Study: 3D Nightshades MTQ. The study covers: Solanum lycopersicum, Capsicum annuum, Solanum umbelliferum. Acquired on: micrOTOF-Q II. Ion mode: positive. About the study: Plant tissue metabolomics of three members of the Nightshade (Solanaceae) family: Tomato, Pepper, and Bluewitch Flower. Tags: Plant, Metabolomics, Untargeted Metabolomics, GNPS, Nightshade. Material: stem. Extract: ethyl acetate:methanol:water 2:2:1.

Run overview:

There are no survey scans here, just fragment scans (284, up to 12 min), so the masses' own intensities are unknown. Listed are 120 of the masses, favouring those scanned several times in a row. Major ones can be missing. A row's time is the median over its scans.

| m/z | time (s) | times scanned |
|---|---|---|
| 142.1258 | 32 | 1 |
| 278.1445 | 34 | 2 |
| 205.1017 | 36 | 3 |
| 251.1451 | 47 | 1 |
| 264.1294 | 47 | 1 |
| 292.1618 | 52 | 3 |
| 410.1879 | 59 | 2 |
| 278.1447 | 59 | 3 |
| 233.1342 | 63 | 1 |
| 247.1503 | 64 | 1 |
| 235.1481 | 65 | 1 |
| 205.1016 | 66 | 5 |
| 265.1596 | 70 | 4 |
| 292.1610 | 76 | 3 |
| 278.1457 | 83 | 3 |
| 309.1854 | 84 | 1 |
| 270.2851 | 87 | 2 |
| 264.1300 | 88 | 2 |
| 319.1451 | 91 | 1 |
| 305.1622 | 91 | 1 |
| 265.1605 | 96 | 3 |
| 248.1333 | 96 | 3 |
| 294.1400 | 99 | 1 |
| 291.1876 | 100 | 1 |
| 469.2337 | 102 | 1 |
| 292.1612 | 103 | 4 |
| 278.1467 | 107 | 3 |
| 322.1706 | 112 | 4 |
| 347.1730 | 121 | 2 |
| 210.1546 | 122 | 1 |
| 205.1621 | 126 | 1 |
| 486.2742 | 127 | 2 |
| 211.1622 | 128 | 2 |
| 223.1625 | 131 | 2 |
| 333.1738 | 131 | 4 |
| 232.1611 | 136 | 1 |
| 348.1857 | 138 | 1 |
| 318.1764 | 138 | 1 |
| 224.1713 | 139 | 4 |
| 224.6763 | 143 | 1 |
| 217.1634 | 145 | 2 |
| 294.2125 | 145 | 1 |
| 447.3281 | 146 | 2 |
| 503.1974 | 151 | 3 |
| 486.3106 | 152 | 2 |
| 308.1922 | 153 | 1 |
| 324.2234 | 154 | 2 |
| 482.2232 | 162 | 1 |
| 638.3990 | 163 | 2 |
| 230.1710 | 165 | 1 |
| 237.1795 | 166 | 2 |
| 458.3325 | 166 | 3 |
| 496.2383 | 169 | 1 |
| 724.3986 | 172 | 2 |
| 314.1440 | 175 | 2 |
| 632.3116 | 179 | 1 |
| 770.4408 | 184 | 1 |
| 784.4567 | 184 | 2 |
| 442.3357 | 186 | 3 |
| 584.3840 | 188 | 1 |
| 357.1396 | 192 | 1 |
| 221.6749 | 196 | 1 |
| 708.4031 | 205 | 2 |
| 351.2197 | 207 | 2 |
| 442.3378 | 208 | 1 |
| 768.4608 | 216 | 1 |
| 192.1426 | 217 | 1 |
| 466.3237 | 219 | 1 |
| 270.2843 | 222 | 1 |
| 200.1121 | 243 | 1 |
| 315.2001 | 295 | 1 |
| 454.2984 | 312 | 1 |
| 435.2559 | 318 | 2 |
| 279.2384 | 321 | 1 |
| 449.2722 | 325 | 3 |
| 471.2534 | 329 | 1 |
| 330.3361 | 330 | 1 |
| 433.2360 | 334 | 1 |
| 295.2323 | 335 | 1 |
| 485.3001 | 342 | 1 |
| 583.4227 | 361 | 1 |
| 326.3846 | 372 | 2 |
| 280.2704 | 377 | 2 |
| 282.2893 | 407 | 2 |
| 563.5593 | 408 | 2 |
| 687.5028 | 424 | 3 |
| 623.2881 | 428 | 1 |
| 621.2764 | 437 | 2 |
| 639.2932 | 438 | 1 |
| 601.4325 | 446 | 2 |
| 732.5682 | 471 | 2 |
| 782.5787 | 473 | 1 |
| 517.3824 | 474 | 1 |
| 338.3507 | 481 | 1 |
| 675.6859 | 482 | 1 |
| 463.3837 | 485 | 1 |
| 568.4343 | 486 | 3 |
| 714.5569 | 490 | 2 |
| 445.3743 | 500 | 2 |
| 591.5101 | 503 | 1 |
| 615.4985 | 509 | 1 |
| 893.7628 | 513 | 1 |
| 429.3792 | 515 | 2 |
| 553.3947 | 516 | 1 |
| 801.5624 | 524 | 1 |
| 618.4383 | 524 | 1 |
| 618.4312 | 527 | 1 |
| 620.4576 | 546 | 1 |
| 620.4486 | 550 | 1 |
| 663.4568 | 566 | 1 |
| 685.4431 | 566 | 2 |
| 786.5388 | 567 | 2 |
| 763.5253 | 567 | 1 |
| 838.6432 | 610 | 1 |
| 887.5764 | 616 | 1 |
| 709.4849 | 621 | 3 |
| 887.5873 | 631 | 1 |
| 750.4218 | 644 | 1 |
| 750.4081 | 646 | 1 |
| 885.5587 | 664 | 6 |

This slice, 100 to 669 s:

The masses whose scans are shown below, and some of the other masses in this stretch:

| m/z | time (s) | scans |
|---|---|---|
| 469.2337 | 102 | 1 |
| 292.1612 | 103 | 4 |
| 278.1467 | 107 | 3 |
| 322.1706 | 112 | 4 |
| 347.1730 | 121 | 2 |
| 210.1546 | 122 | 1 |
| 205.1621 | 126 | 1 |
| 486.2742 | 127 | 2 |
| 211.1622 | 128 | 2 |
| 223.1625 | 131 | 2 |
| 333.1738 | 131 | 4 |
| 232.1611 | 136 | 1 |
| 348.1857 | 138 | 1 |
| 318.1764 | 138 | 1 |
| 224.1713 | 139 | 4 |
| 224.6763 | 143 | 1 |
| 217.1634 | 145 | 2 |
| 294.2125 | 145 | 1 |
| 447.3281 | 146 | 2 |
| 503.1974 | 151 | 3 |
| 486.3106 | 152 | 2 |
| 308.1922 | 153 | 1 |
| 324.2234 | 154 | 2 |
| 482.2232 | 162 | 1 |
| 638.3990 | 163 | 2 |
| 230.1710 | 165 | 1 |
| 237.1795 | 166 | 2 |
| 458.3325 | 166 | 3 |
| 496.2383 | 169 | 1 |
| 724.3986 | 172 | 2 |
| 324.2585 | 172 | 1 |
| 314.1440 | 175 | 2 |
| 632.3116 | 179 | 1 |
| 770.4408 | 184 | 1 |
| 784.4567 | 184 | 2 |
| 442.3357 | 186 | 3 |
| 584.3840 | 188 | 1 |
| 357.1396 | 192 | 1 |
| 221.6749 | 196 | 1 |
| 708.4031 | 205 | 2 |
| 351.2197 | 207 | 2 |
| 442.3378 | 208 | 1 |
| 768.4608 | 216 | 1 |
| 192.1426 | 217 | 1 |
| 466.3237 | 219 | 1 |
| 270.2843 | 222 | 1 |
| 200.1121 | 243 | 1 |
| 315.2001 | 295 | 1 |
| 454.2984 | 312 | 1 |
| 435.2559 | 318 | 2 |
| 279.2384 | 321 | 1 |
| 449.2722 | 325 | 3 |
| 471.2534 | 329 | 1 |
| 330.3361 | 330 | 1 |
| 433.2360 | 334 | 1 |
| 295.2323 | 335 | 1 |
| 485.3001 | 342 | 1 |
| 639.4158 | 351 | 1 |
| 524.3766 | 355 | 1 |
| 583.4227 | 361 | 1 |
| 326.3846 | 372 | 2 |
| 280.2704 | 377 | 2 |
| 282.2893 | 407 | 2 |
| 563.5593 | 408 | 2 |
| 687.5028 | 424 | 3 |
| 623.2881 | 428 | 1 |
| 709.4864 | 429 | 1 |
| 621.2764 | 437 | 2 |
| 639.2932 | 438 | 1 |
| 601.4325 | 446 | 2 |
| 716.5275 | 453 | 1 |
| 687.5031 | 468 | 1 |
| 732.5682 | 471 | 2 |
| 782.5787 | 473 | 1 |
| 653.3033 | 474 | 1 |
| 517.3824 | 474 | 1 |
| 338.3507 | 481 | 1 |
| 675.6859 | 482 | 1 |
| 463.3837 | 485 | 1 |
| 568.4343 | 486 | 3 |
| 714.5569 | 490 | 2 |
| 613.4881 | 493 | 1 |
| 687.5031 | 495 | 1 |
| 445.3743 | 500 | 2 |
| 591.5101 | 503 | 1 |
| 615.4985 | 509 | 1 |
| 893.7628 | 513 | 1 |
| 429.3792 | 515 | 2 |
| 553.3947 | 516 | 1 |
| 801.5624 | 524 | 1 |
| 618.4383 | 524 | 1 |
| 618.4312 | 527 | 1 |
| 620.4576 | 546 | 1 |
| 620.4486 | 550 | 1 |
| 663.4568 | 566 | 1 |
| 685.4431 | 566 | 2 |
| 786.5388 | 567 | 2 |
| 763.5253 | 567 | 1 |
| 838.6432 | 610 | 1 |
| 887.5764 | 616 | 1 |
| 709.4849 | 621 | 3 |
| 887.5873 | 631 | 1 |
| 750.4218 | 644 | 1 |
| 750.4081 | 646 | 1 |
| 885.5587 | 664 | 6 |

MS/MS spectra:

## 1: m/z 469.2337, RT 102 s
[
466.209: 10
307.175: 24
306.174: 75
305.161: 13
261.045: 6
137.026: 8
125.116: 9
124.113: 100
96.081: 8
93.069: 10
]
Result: Ion formula probably C21H33N4O8+. A better scan would help confirm this. Estimated probability 0.59.
Fragment ions: m/z 93.069 C7H9+ | m/z 96.081 C6H10N+ | m/z 124.113 C8H14N+ | m/z 261.045 C7H9N4O7+

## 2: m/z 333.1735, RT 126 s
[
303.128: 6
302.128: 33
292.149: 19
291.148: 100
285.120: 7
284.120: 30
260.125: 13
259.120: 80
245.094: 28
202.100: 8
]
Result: Reads as metal adduct ion. Estimated probability 0.52.

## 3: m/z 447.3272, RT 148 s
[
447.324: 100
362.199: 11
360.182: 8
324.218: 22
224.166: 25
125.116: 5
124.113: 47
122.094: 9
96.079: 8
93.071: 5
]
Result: Ion formula probably C26H43N2O4+. This ion alone may not settle the call. Estimated probability 0.51.
Fragment ions: m/z 93.071 C7H9+ | m/z 96.079 C6H10N+ | m/z 124.113 C8H14N+ | m/z 224.166 C13H22NO2+ | m/z 324.218 C18H30NO4+ | m/z 447.324 C26H43N2O4+ (precursor)

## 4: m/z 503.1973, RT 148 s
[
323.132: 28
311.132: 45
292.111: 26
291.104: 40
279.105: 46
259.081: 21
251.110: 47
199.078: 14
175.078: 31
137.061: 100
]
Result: Ion formula probably C26H31O10+. A better scan would help confirm this. Estimated probability 0.79.
Fragment ions: m/z 137.061 C8H9O2+ | m/z 199.078 C13H11O2+ | m/z 251.110 C17H15O2+ | m/z 259.081 C11H15O7+ | m/z 291.104 C19H15O3+ | m/z 323.132 C13H23O9+

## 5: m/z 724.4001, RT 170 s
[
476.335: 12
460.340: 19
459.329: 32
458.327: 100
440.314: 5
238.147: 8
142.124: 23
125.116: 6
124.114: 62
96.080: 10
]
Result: Ion formula probably C37H58NO13+. Estimated probability 0.58.
Fragment ions: m/z 96.080 C6H10N+ | m/z 124.114 C8H14N+ | m/z 142.124 C8H16NO+ | m/z 440.314 C28H42NO3+ | m/z 458.327 C28H44NO4+ | m/z 460.340 C28H46NO4+ | m/z 476.335 C28H46NO5+

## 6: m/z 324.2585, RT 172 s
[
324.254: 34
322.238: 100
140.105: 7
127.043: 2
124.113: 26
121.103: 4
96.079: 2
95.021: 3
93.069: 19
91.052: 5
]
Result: Ion formula probably C19H34NO3+.

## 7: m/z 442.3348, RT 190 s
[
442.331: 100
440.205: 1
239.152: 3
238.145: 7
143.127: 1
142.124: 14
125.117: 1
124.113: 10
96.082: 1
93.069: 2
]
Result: Ion formula probably C28H44NO3+. Estimated probability 0.53.
Fragment ions: m/z 93.069 C7H9+ | m/z 96.082 C6H10N+ | m/z 124.113 C8H14N+ | m/z 142.124 C8H16NO+ | m/z 238.145 C13H20NO3+ | m/z 442.331 C28H44NO3+ (precursor)

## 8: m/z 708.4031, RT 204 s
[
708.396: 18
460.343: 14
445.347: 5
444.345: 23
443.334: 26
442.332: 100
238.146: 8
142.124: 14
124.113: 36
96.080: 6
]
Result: Ion formula probably C37H58NO12+. Estimated probability 0.54.
Fragment ions: m/z 96.080 C6H10N+ | m/z 124.113 C8H14N+ | m/z 142.124 C8H16NO+ | m/z 238.146 C13H20NO3+ | m/z 442.332 C28H44NO3+ | m/z 444.345 C28H46NO3+ | m/z 460.343 C28H46NO4+ | m/z 708.396 C37H58NO12+ (precursor)

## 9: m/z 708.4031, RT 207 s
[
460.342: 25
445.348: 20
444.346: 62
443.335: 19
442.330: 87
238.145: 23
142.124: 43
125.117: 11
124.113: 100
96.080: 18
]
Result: Ion formula probably C37H58NO12+. Estimated probability 0.54.
Fragment ions: m/z 96.080 C6H10N+ | m/z 124.113 C8H14N+ | m/z 142.124 C8H16NO+ | m/z 238.145 C13H20NO3+ | m/z 442.330 C28H44NO3+ | m/z 444.346 C28H46NO3+ | m/z 460.342 C28H46NO4+

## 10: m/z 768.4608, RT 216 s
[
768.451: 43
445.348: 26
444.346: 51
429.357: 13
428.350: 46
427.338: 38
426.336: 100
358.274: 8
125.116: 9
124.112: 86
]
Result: Ion formula probably C40H66NO13+. A better scan would help confirm this. Estimated probability 0.51.
Fragment ions: m/z 124.112 C8H14N+ | m/z 358.274 C23H36NO2+ | m/z 426.336 C28H44NO2+ | m/z 429.357 C25H49O5+ | m/z 444.346 C28H46NO3+ | m/z 445.348 C25H49O6+ | m/z 768.451 C40H66NO13+ (precursor)

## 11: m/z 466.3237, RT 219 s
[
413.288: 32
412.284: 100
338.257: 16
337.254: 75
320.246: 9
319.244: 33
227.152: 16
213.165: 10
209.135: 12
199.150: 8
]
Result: [M+H]+ of C26H43NO6; best candidate, uncertain: glycocholic acid, CC(CCC(=O)NCC(=O)O)C1CCC2C3C(O)CC4CC(O)CCC4(C)C3CC(O)C12C. Estimated probability 0.57. Class: Steroids and steroid derivatives.
Fragment ions: m/z 199.150 C15H19+ | m/z 209.135 C16H17+ | m/z 213.165 C16H21+ | m/z 319.244 C24H31+ | m/z 337.254 C24H33O+ | m/z 412.284 C26H38NO3+ (3 H2O lost)
Structure candidates for C26H43NO6 [M+H]+, most likely first: glycocholic acid, CC(CCC(=O)NCC(=O)O)C1CCC2C3C(O)CC4CC(O)CCC4(C)C3CC(O)C12C 0.57 | CC(CCC(=O)NCC(=O)O)C1CCC2C3(O)CCC4CC(O)CCC4(C)C3CC(O)C12C 0.06 | something else 0.37

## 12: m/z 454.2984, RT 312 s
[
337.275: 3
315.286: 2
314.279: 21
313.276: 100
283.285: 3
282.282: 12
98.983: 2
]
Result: Probably LPE 16:0, C21H44NO7P, as [M+H]+. Estimated probability 0.84.
Fragment ions: m/z 282.282 C18H36NO+ | m/z 313.276 C19H37O3+

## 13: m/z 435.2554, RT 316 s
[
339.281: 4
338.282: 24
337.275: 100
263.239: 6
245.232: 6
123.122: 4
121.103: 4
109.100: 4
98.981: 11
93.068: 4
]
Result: A weak lead: LPA 18:2, C21H39O7P, [M+H]+. Estimated probability 0.63.
Fragment ions: m/z 109.100 C8H13+ | m/z 263.239 C18H31O+ | m/z 337.275 C21H37O3+ (H3PO4 lost)

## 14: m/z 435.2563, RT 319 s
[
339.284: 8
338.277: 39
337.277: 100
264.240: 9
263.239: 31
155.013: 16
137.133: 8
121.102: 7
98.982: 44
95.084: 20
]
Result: A weak lead: LPA 18:2, C21H39O7P, [M+H]+. A better scan would help confirm this. Estimated probability 0.58.
Fragment ions: m/z 95.084 C7H11+ | m/z 98.982 H4O4P+ | m/z 121.102 C9H13+ | m/z 137.133 C10H17+ | m/z 263.239 C18H31O+ | m/z 337.277 C21H37O3+ (H3PO4 lost)

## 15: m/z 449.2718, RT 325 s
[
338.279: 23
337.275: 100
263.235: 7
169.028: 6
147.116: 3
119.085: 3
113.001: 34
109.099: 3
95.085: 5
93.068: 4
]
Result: Tentatively CCCCCC=CCC=CCCCCCCCC(=O)OCC(O)COP(=O)(O)OC or a related isomer (C22H41O7P, [M+H]+). Estimated probability 0.59.
Fragment ions: m/z 95.085 C7H11+ | m/z 113.001 CH6O4P+ | m/z 263.235 C18H31O+ | m/z 337.275 C21H37O3+

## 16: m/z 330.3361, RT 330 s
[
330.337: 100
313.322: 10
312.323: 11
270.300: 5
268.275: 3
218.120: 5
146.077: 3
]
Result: Ion formula probably C20H44NO2+.

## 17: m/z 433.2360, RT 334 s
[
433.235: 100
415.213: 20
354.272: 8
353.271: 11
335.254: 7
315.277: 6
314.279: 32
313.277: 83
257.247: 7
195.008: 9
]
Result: Ion formula C19H39NaO7P+; adduct and structure open.

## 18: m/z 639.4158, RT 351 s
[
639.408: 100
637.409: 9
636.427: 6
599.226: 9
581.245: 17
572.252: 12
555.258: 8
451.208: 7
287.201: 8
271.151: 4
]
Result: Ion formula probably C33H60NaO10+. This ion alone may not settle the call.

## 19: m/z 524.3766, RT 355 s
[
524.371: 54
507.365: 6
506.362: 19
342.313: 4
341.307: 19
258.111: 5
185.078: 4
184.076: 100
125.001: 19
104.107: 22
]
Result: Ion formula probably C26H55NO7P+. A better scan would help confirm this. Estimated probability 0.82.
Fragment ions: m/z 104.107 C5H14NO+ | m/z 125.001 C2H6O4P+ | m/z 184.076 C12H10NO+ | m/z 341.307 C21H41O3+ | m/z 342.313 C24H40N+ | m/z 506.362 C26H53NO6P+ (H2O lost) | m/z 524.371 C26H55NO7P+ (precursor)

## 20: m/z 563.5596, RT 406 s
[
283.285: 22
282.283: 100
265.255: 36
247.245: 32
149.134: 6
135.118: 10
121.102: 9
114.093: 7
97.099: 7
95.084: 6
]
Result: Ion formula C36H71N2O2+; adduct and structure open. Much of the strong signal is not assigned to this ion.

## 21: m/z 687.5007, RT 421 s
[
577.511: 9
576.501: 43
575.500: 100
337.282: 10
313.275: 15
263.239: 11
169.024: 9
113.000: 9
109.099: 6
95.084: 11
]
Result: Tentatively CCCCCC=CCC=CCCCCCCCC(=O)OC(COC(=O)CCCCCCCCCCCCCCC)COP(=O)(O)OC or a related isomer (C38H71O8P, [M+H]+). Estimated probability 0.60. Class: Glycerophospholipids.
Fragment ions: m/z 95.084 C7H11+ | m/z 113.000 CH6O4P+ | m/z 263.239 C18H31O+ | m/z 313.275 C19H37O3+

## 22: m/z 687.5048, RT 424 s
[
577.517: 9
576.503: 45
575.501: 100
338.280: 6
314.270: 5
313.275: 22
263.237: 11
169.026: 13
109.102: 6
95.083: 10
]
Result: Reads as inorganic or metal-containing ion. A better scan would help confirm this. Estimated probability 0.78.

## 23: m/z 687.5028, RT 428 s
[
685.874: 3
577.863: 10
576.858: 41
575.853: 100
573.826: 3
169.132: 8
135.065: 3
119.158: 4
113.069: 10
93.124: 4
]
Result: Reads as inorganic or metal-containing ion. Estimated probability 0.80.

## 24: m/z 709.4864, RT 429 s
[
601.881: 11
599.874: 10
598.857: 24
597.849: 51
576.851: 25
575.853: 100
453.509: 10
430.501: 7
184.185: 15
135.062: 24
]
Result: Elutes with scan 21, and together they fit one molecule, C38H71O8P, as [M+H]+ there and [M+Na]+ here. Without that clue: Ion formula probably C40H70O8P+. A better scan would help confirm this. Much of the strong signal is not assigned to this ion.

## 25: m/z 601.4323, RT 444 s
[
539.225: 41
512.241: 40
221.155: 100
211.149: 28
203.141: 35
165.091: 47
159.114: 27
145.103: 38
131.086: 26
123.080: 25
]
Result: Ion formula probably C40H57O4+. A better scan would help confirm this. Estimated probability 0.69.
Fragment ions: m/z 123.080 C8H11O+ | m/z 131.086 C10H11+ | m/z 145.103 C11H13+ | m/z 165.091 C10H13O2+ | m/z 203.141 C14H19O+ | m/z 211.149 C16H19+ | m/z 221.155 C14H21O2+

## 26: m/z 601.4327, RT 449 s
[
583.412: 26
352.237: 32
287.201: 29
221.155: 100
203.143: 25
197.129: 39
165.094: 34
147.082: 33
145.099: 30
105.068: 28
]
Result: Ion formula probably C40H57O4+. A better scan would help confirm this. Estimated probability 0.88.
Fragment ions: m/z 105.068 C8H9+ | m/z 147.082 C10H11O+ | m/z 203.143 C14H19O+ | m/z 221.155 C14H21O2+ | m/z 287.201 C19H27O2+ | m/z 583.412 C40H55O3+ (H2O lost)

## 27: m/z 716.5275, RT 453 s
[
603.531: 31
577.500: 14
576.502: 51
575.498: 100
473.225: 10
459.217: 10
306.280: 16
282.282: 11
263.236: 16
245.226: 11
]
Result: Likely formula C39H74NO8P ([M+H]+, ion C39H75NO8P+). Estimated probability 0.77. Class: Glycerophospholipids.
Fragment ions: m/z 245.226 C18H29+ | m/z 263.236 C18H31O+ | m/z 282.282 C18H36NO+ | m/z 306.280 C20H36NO+ | m/z 576.502 C36H66NO4+

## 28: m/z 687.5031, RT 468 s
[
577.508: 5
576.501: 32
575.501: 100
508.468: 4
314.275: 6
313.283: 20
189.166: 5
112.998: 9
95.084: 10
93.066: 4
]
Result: Tentatively CCCCCC=CCC=CCCCCCCCC(=O)OC(COC(=O)CCCCCCCCCCCCCCC)COP(=O)(O)OC or a related isomer (C38H71O8P, [M+H]+). Estimated probability 0.58. Class: Glycerophospholipids.
Fragment ions: m/z 95.084 C7H11+ | m/z 112.998 CH6O4P+ | m/z 189.166 C14H21+

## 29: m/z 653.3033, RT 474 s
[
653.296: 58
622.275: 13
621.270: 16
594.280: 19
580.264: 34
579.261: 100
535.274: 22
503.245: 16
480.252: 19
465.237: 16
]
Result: Ion formula probably C37H41N4O7+. A better scan would help confirm this. Estimated probability 0.68.
Fragment ions: m/z 579.261 C34H35N4O5+ (C3H6O2 lost) | m/z 621.270 C36H37N4O6+ (CH4O lost) | m/z 653.296 C37H41N4O7+ (precursor)

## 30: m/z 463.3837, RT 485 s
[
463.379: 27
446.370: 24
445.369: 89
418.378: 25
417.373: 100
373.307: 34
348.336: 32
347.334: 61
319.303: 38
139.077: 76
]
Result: Ion formula probably C29H51O4+. A better scan would help confirm this. Estimated probability 0.65.
Fragment ions: m/z 139.077 C8H11O2+ | m/z 319.303 C22H39O+ | m/z 347.334 C24H43O+ | m/z 373.307 C25H41O2+ (C4H10O2 lost) | m/z 417.373 C28H49O2+ (CH2O2 lost) | m/z 445.369 C29H49O3+ (H2O lost) | m/z 463.379 C29H51O4+ (precursor)
Structure candidates for C29H50O4 [M+H]+, most likely first: Alpha-Tocospiro A, CC(=O)C1(O)C(C)=C(C)C(=O)C12CCC(C)(CCCC(C)CCCC(C)CCCC(C)C)O2 0.11 | CC(=O)C12OC(C)(CCCC(C)CCCC(C)CCCC(C)C)CCC1(O)C(=O)C(C)=C2C 0.05 | something else 0.84

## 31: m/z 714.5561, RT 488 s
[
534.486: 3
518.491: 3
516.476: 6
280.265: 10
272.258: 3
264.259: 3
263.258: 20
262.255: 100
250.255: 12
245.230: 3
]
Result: A weak lead: HexCer 34:2;O3, C40H75NO9, [M+H]+. Estimated probability 0.53.
Fragment ions: m/z 250.255 C17H32N+ | m/z 262.255 C18H32N+ | m/z 280.265 C18H34NO+ | m/z 516.476 C34H62NO2+

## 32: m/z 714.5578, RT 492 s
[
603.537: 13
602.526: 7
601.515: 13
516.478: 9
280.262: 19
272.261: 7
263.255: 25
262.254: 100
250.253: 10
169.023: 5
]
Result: Likely formula C40H75NO9 ([M+H]+, ion C40H76NO9+). Estimated probability 0.93. Class: Sphingolipids.
Fragment ions: m/z 250.253 C17H32N+ | m/z 262.254 C18H32N+ | m/z 272.261 C16H34NO2+ | m/z 280.262 C18H34NO+ | m/z 516.478 C34H62NO2+ | m/z 601.515 C39H69O4+ | m/z 603.537 C39H71O4+

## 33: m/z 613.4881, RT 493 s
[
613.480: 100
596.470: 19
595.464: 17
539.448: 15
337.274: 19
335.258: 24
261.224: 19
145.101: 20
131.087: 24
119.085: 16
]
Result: Likely formula C39H64O5 ([M+H]+, ion C39H65O5+). A better scan would help confirm this. Estimated probability 0.85.
Fragment ions: m/z 119.085 C9H11+ | m/z 131.087 C10H11+ | m/z 145.101 C11H13+ | m/z 261.224 C18H29O+ | m/z 335.258 C21H35O3+ | m/z 337.274 C21H37O3+ | m/z 539.448 C36H59O3+ (C3H6O2 lost) | m/z 613.480 C39H65O5+ (precursor)

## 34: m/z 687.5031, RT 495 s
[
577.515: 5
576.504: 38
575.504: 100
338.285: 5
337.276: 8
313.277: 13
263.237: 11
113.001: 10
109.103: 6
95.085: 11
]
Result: Tentatively CCCCCC=CCC=CCCCCCCCC(=O)OC(COC(=O)CCCCCCCCCCCCCCC)COP(=O)(O)OC or a related isomer (C38H71O8P, [M+H]+). Estimated probability 0.60. Class: Glycerophospholipids.
Fragment ions: m/z 95.085 C7H11+ | m/z 109.103 C8H13+ | m/z 113.001 CH6O4P+ | m/z 263.237 C18H31O+ | m/z 313.277 C19H37O3+ | m/z 337.276 C21H37O3+ | m/z 575.504 C37H67O4+

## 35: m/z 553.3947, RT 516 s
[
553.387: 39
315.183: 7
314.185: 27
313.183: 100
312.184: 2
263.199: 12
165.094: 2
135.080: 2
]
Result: Likely CCCCCCCCCCCCOC(=O)CCSCCC(=O)OCCCCCCC(O)CCCCC or a close isomer (C30H58O5S, [M+Na]+). Estimated probability 0.79. Class: Carboxylic acids and derivatives. This ion alone may not settle the call.

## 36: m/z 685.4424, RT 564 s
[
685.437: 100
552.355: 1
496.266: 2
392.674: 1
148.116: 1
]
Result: Ion formula C42H63NaO4P+; adduct and structure open. This ion alone may not settle the call.

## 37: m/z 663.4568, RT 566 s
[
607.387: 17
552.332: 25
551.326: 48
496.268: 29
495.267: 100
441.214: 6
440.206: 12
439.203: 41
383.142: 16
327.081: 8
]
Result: Likely Tris(2,4-di-tert-butylphenyl)phosphate, CC(C)(C)c1ccc(OP(=O)(Oc2ccc(C(C)(C)C)cc2C(C)(C)C)Oc2ccc(C(C)(C)C)cc2C(C)(C)C)c(C(C)(C)C)c1 (C42H63O4P, [M+H]+). Estimated probability 0.84. Class: Organic phosphoric acids and derivatives.
Fragment ions: m/z 383.142 C22H24O4P+ | m/z 439.203 C26H32O4P+ | m/z 441.214 C26H34O4P+ | m/z 495.267 C30H40O4P+ | m/z 551.326 C34H48O4P+ | m/z 607.387 C38H56O4P+ (C4H8 lost)
Structure candidates for C42H63O4P [M+H]+, most likely first: Tris(2,4-di-tert-butylphenyl)phosphate, CC(C)(C)c1ccc(OP(=O)(Oc2ccc(C(C)(C)C)cc2C(C)(C)C)Oc2ccc(C(C)(C)C)cc2C(C)(C)C)c(C(C)(C)C)c1 0.84 | something else 0.16

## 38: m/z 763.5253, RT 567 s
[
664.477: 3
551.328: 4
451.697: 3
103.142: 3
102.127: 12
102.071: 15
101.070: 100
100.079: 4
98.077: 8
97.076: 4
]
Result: Ion formula probably C42H77NaO8P+. This ion alone may not settle the call. Much of the strong signal is not assigned to this ion.

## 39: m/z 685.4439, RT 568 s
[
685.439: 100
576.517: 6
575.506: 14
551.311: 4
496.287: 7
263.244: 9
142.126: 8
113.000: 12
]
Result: Comes out with scan 37, and the two masses fit one molecule, C42H63O4P, as [M+H]+ there and [M+Na]+ here. The ion is then C42H63NaO4P+.

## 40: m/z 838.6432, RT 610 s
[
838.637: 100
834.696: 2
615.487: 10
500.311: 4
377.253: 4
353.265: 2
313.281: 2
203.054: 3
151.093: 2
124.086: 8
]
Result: A weak lead: HexCer 40:1;O4, C46H89NO10, [M+Na]+. Estimated probability 0.59.
Fragment ions: m/z 377.253 C19H37O7+ | m/z 838.637 C46H89NNaO10+ (precursor)

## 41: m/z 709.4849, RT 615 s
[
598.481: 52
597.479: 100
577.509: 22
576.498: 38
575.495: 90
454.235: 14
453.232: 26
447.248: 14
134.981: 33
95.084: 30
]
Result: Tentatively CCCCCC=CCC=CCCCCCCCC(=O)OC(COC(=O)CCCCCCCCCCCCCCC)COP(=O)(O)OC or a related isomer (C38H71O8P, [M+Na]+). Estimated probability 0.66.
Fragment ions: m/z 134.981 CH5NaO4P+ | m/z 453.232 C22H39NaO6P+

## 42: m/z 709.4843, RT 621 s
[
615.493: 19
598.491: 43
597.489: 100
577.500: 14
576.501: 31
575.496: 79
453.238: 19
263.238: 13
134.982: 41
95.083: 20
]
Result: Ion formula C38H71NaO8P+; adduct and structure open. Estimated probability 0.93. Class: Glycerophospholipids.
Fragment ions: m/z 134.982 CH5NaO4P+ | m/z 453.238 C22H39NaO6P+

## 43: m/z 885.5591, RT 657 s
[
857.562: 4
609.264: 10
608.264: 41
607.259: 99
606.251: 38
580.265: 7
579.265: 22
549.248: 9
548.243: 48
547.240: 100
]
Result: Likely formula C55H72N4O6 ([M+H]+, ion C55H73N4O6+). Estimated probability 0.89. Class: Tetrapyrroles and derivatives.
Fragment ions: m/z 547.240 C33H31N4O4+ | m/z 579.265 C34H35N4O5+ | m/z 580.265 C36H38NO6+ | m/z 607.259 C35H35N4O6+ | m/z 857.562 C54H73N4O5+ (CO lost)

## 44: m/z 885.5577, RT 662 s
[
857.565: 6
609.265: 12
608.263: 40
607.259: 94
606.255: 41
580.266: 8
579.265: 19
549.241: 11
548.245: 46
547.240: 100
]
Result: Likely formula C55H72N4O6 ([M+H]+, ion C55H73N4O6+). Estimated probability 0.89.
Fragment ions: m/z 547.240 C33H31N4O4+ | m/z 549.241 C34H33N2O5+ | m/z 579.265 C34H35N4O5+ | m/z 606.255 C36H36N3O6+ | m/z 607.259 C35H35N4O6+ | m/z 857.565 C54H73N4O5+ (CO lost)

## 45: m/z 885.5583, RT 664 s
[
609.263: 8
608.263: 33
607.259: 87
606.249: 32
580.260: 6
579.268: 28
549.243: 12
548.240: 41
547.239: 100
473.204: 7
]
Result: Likely formula C55H72N4O6 ([M+H]+, ion C55H73N4O6+). Estimated probability 0.88.
Fragment ions: m/z 547.239 C33H31N4O4+ | m/z 579.268 C37H39O6+ | m/z 607.259 C35H35N4O6+

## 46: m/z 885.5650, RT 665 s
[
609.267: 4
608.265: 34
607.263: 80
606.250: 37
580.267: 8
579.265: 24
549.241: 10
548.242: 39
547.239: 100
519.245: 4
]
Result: Likely formula C55H72N4O6 ([M+H]+, ion C55H73N4O6+). Estimated probability 0.89. Class: Tetrapyrroles and derivatives.
Fragment ions: m/z 547.239 C33H31N4O4+ | m/z 579.265 C34H35N4O5+ | m/z 607.263 C35H35N4O6+

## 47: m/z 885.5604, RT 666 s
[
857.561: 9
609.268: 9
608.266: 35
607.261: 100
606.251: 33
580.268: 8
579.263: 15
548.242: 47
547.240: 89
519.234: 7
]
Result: Likely formula C55H72N4O6 ([M+H]+, ion C55H73N4O6+). Estimated probability 0.89. Class: Tetrapyrroles and derivatives.
Fragment ions: m/z 519.234 C32H31N4O3+ | m/z 547.240 C33H31N4O4+ | m/z 548.242 C35H34NO5+ | m/z 579.263 C34H35N4O5+ | m/z 580.268 C36H38NO6+ | m/z 607.261 C35H35N4O6+ | m/z 857.561 C54H73N4O5+ (CO lost)

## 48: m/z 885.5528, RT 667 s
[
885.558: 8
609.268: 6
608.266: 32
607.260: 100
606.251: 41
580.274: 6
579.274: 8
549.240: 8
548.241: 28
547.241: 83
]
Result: Likely formula C55H72N4O6 ([M+H]+, ion C55H73N4O6+). Estimated probability 0.89. Class: Tetrapyrroles and derivatives.
Fragment ions: m/z 548.241 C35H34NO5+ | m/z 549.240 C34H33N2O5+ | m/z 579.274 C37H39O6+ | m/z 607.260 C35H35N4O6+ | m/z 885.558 C55H73N4O6+ (precursor)

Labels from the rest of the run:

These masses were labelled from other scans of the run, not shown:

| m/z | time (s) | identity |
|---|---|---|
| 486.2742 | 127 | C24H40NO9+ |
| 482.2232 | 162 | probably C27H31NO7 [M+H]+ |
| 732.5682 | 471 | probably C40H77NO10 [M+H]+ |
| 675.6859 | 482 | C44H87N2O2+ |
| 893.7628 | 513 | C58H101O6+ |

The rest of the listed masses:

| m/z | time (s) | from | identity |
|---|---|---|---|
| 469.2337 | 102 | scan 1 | tentatively C21H33N4O8+ |
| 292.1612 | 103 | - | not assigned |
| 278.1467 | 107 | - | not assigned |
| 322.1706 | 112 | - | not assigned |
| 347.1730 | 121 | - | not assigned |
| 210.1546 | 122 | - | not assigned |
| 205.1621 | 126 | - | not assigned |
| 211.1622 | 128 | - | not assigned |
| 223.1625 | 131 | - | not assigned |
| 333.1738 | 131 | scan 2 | probably a metal adduct ion |
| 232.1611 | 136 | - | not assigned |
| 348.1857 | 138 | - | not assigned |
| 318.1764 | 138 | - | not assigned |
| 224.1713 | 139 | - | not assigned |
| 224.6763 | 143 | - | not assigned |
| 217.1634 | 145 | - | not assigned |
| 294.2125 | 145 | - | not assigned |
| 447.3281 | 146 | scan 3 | tentatively C26H43N2O4+ |
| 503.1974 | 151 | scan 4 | tentatively C26H31O10+ |
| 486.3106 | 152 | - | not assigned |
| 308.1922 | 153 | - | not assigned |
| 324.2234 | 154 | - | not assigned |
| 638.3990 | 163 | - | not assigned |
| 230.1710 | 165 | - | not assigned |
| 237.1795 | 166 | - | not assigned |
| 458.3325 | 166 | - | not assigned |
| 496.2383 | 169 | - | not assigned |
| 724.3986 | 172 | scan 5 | tentatively C37H58NO13+ |
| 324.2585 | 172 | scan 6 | tentatively C19H34NO3+ |
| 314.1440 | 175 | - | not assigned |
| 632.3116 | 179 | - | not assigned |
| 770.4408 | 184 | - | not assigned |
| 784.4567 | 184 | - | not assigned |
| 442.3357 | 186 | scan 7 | tentatively C28H44NO3+ |
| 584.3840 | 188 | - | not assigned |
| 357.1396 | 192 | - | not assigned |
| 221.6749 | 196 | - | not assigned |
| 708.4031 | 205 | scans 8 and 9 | tentatively C37H58NO12+ |
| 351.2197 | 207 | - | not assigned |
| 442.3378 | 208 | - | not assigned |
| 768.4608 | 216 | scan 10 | tentatively C40H66NO13+ |
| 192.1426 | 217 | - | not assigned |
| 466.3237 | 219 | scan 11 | tentatively glycocholic acid, C26H43NO6 [M+H]+ |
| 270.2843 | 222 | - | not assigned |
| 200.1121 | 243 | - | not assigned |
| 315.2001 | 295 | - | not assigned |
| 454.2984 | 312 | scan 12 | likely LPE 16:0, C21H44NO7P [M+H]+ |
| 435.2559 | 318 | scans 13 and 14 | tentatively LPA 18:2, C21H39O7P [M+H]+ |
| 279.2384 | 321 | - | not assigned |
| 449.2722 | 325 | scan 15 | tentatively CCCCCC=CCC=CCCCCCCCC(=O)OCC(O)COP(=O)(O)OC or an isomer, C22H41O7P [M+H]+ |
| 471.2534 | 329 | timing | probably [M+Na]+ of the molecule that gives 449.2722 (tentatively CCCCCC=CCC=CCCCCCCCC(=O)OCC(O)COP(=O)(O)OC or an isomer) |
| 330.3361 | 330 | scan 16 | tentatively C20H44NO2+ |
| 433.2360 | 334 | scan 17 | probably C19H39NaO7P+ |
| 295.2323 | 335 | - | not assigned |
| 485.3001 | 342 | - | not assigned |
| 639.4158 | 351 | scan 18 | tentatively C33H60NaO10+ |
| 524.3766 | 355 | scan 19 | tentatively C26H55NO7P+ |
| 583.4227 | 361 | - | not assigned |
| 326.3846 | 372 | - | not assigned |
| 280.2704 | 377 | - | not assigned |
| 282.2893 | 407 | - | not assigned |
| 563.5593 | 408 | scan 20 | probably C36H71N2O2+ (the spectrum may be mixed) |
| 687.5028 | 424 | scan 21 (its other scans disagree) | tentatively CCCCCC=CCC=CCCCCCCCC(=O)OC(COC(=O)CCCCCCCCCCCCCCC)COP(=O)(O)OC or an isomer, C38H71O8P [M+H]+ |
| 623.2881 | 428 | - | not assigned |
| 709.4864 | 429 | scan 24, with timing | tentatively C40H70O8P+ (the spectrum may be mixed), though it may just be [M+Na]+ of the molecule that gives 687.5028 (C38H71O8P) |
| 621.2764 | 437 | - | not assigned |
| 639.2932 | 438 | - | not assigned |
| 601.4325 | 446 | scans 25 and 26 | tentatively C40H57O4+ |
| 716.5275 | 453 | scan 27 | probably C39H74NO8P [M+H]+ |
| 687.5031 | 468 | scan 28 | tentatively CCCCCC=CCC=CCCCCCCCC(=O)OC(COC(=O)CCCCCCCCCCCCCCC)COP(=O)(O)OC or an isomer, C38H71O8P [M+H]+ |
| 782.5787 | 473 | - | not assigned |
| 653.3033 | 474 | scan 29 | tentatively C37H41N4O7+ |
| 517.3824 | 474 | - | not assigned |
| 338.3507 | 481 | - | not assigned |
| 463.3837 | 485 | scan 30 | tentatively C29H51O4+ |
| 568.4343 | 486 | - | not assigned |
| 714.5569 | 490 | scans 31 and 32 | tentatively HexCer 34:2;O3, C40H75NO9 [M+H]+ |
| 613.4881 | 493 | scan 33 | probably C39H64O5 [M+H]+ |
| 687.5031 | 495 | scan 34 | tentatively CCCCCC=CCC=CCCCCCCCC(=O)OC(COC(=O)CCCCCCCCCCCCCCC)COP(=O)(O)OC or an isomer, C38H71O8P [M+H]+ |
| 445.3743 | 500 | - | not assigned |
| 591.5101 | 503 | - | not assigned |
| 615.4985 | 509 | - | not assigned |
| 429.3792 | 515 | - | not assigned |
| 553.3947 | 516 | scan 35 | likely CCCCCCCCCCCCOC(=O)CCSCCC(=O)OCCCCCCC(O)CCCCC or an isomer, C30H58O5S [M+Na]+, usually a lab contaminant |
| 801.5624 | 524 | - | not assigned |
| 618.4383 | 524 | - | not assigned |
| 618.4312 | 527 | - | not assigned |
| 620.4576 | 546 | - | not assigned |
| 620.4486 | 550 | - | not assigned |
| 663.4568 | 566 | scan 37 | likely Tris(2,4-di-tert-butylphenyl)phosphate, C42H63O4P [M+H]+, usually a lab contaminant |
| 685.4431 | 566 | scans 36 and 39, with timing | probably [M+Na]+ of the molecule that gives 663.4568 (likely Tris(2,4-di-tert-butylphenyl)phosphate), usually a lab contaminant |
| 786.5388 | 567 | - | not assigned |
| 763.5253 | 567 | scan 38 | tentatively C42H77NaO8P+ (the spectrum may be mixed) |
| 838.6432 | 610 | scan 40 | tentatively HexCer 40:1;O4, C46H89NO10 [M+Na]+ |
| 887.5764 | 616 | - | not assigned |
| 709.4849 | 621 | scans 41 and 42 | tentatively CCCCCC=CCC=CCCCCCCCC(=O)OC(COC(=O)CCCCCCCCCCCCCCC)COP(=O)(O)OC or an isomer, C38H71O8P [M+Na]+ |
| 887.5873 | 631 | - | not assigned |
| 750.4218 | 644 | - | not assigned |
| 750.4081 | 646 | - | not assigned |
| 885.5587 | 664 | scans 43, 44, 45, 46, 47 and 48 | probably C55H72N4O6 [M+H]+ |

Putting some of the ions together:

- At 325 s, 2 masses probably come from one molecule, tentatively CCCCCC=CCC=CCCCCCCCC(=O)OCC(O)COP(=O)(O)OC or an isomer (C22H41O7P): 449.2722 [M+H]+ and 471.2534 [M+Na]+.
- At 566 s, 2 masses probably come from one molecule, likely Tris(2,4-di-tert-butylphenyl)phosphate (C42H63O4P), usually a lab contaminant: 663.4568 [M+H]+ and 685.4431 [M+Na]+.